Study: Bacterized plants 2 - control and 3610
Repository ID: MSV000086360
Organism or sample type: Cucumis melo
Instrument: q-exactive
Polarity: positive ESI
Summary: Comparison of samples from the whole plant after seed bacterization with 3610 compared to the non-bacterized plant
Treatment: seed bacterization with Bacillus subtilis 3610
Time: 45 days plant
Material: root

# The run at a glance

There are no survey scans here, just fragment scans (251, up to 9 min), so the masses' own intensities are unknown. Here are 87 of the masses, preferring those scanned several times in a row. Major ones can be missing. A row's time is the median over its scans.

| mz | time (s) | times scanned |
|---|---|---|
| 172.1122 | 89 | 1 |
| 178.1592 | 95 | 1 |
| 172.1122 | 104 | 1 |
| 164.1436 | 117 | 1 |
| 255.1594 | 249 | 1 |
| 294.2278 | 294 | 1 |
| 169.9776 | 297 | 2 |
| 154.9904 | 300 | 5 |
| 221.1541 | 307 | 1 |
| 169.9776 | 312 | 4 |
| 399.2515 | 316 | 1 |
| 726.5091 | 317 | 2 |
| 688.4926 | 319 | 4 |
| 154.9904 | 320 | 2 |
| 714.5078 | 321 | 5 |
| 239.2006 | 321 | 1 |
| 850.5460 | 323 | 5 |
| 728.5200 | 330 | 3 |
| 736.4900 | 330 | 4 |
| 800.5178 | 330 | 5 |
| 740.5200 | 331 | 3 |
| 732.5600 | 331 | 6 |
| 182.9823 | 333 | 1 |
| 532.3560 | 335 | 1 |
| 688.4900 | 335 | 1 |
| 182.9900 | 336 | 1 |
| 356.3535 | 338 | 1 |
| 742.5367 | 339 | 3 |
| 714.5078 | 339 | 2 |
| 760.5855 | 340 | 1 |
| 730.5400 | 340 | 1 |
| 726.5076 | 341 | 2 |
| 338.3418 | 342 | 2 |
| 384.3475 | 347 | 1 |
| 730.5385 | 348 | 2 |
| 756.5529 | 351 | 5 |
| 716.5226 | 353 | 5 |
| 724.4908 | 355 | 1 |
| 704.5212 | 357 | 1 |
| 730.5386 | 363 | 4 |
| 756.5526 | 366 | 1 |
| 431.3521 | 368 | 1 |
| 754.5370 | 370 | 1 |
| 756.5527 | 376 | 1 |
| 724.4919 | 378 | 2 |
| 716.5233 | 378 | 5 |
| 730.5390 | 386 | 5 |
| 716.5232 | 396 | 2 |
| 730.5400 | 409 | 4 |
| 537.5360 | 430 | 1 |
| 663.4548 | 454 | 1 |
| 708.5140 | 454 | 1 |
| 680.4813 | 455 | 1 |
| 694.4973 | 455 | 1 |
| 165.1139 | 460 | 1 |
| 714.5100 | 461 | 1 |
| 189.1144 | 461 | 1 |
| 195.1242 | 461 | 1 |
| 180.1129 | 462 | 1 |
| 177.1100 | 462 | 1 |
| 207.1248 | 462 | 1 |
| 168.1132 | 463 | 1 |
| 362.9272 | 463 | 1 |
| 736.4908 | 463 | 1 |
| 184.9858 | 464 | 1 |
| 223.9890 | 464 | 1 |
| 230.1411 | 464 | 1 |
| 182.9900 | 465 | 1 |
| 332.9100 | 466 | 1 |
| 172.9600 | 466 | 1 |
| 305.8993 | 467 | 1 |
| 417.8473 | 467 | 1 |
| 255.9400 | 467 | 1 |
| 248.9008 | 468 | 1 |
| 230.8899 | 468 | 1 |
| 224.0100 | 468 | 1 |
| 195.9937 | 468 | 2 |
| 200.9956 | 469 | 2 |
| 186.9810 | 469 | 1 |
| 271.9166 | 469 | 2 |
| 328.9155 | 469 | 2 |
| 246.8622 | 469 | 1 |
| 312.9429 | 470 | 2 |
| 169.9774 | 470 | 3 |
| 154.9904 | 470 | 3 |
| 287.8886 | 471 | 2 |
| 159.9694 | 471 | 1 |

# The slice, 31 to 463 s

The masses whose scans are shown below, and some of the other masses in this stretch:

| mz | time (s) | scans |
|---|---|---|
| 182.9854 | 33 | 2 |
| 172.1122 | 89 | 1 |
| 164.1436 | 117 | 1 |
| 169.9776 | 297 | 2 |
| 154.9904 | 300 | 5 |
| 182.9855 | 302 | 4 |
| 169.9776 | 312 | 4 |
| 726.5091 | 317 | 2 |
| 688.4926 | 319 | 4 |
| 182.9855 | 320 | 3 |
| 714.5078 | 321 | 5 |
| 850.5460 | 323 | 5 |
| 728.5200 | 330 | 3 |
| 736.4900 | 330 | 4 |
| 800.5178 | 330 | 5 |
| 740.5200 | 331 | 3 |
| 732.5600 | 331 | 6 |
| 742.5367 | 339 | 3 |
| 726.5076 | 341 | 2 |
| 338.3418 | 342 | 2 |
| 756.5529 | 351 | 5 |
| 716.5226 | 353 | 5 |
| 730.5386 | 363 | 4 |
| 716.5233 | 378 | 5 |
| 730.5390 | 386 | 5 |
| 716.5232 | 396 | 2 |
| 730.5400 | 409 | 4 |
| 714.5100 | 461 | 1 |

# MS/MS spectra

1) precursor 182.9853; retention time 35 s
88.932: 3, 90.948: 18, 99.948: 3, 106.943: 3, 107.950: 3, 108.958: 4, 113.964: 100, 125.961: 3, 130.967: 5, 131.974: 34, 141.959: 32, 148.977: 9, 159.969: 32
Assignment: Reads as inorganic or metal-containing ion. Estimated probability 0.80.

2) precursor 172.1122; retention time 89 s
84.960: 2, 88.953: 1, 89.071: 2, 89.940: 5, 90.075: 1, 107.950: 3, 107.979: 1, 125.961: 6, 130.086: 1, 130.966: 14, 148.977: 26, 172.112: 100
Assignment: Reads as inorganic or metal-containing ion. Estimated probability 0.80.

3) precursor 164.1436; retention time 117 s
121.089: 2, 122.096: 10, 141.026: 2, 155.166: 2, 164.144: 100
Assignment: Ion C11H18N+, likely [M+H]+ of C11H17N; structure open. Estimated probability 0.82.
Fragment ions:
- 164.144 C11H18N+ precursor
- 122.096 C8H12N+
- 121.089 C8H11N+•

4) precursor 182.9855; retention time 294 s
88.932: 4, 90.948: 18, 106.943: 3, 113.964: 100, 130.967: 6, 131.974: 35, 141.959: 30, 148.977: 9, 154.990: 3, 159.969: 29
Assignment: Reads as inorganic or metal-containing ion. Estimated probability 0.80.

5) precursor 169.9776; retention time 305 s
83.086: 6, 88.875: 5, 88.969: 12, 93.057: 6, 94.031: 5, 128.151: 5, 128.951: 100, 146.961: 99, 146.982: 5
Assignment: Reads as inorganic or metal-containing ion. Estimated probability 0.80.

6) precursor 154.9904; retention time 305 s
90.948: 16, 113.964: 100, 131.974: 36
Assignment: Reads as inorganic or metal-containing ion. Estimated probability 0.80.

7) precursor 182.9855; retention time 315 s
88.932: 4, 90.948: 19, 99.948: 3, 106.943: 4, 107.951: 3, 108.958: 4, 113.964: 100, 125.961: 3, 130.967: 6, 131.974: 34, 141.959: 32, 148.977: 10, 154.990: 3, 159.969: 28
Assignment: Reads as inorganic or metal-containing ion. Estimated probability 0.80.

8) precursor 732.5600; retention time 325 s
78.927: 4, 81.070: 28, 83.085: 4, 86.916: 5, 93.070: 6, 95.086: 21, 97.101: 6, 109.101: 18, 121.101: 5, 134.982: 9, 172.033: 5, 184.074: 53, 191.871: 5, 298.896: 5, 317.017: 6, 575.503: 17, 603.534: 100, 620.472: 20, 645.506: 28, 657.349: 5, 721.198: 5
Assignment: Fragments with one fitting formula: 109.101 C8H13+, 97.101 C7H13+, 95.086 C7H11+, 93.070 C7H9+, 81.070 C6H9+. Tentative formulas, best first: C40H78NO10+ 0.24. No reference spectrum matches.

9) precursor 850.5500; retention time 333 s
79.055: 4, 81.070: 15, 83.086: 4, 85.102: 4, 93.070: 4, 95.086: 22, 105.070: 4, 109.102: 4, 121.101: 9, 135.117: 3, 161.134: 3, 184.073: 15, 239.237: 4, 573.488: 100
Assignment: Ion C43H81NO13P+, likely [M+NH4]+ of C43H77O13P; structure open. Estimated probability 0.97. Likely class: Glycerophospholipids.
Fragment ions:
- 573.488 C37H65O4+
- 184.073 C5H15NO4P+
- 121.101 C9H13+
- 105.070 C8H9+
- 95.086 C7H11+
- 85.102 C6H13+
- 81.070 C6H9+
- 79.055 C6H7+

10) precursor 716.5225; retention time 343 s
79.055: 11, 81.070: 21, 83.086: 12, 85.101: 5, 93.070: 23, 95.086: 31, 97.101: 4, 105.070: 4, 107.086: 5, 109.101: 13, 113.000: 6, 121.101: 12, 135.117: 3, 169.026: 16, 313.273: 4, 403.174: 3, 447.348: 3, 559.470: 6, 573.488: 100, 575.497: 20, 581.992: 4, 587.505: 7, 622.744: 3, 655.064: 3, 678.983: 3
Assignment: Composition C39H75NO8P+; not identified further. Estimated probability 1.00. Likely class: Glycerophospholipids.
Fragment ions:
- 587.505 C38H67O4+
- 573.488 C37H65O4+
- 559.470 C36H63O4+
- 169.026 C4H10O5P+
- 121.101 C9H13+
- 113.000 CH6O4P+
- 109.101 C8H13+
- 107.086 C8H11+
- 105.070 C8H9+
- 95.086 C7H11+
- 93.070 C7H9+
- 85.101 C6H13+
- 83.086 C6H11+
- 81.070 C6H9+
- 79.055 C6H7+

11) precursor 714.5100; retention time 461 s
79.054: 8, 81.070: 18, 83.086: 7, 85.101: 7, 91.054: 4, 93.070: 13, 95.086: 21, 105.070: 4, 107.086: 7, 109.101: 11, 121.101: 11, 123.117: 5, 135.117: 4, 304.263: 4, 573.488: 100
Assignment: Lipid: PE 34:3 (C39H72NO8P, [M+H]+).
Fragment ions:
- 573.488 C37H65O4+
- 304.263 C20H34NO+
- 123.117 C9H15+
- 121.101 C9H13+
- 109.101 C8H13+
- 107.086 C8H11+
- 105.070 C8H9+
- 95.086 C7H11+
- 93.070 C7H9+
- 91.054 C7H7+
- 85.101 C6H13+
- 83.086 C6H11+
- 81.070 C6H9+
- 79.054 C6H7+

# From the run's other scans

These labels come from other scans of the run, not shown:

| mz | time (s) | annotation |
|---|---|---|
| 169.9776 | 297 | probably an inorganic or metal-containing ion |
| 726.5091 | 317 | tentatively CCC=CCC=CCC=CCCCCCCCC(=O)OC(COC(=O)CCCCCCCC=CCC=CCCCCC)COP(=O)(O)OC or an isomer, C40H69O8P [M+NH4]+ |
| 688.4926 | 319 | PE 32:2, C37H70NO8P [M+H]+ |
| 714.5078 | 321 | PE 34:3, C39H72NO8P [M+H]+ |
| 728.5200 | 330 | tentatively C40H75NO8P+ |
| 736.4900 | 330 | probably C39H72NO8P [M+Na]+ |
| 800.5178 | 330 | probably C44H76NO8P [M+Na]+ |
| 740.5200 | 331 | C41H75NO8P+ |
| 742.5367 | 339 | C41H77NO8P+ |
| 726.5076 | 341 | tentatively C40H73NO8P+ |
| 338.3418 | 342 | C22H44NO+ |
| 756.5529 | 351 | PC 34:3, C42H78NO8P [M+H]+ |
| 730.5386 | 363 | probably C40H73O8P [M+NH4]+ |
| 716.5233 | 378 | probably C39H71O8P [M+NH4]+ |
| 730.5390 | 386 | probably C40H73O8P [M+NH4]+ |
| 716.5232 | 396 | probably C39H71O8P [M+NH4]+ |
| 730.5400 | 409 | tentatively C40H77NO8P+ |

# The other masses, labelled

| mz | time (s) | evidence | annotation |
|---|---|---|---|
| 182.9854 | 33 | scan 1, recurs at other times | probably an inorganic or metal-containing ion (perhaps background, or a peak's tail) |
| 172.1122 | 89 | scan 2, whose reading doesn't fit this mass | unknown |
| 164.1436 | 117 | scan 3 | probably C11H17N [M+H]+ |
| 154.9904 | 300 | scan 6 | probably an inorganic or metal-containing ion |
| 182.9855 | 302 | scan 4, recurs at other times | probably an inorganic or metal-containing ion (perhaps background, or a peak's tail) |
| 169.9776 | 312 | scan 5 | probably an inorganic or metal-containing ion |
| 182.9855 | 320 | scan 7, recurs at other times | probably an inorganic or metal-containing ion (perhaps background, or a peak's tail) |
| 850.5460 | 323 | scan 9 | probably C43H77O13P [M+NH4]+ |
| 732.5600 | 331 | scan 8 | unknown |
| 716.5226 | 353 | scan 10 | C39H75NO8P+ |
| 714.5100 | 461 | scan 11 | PE 34:3, C39H72NO8P [M+H]+ |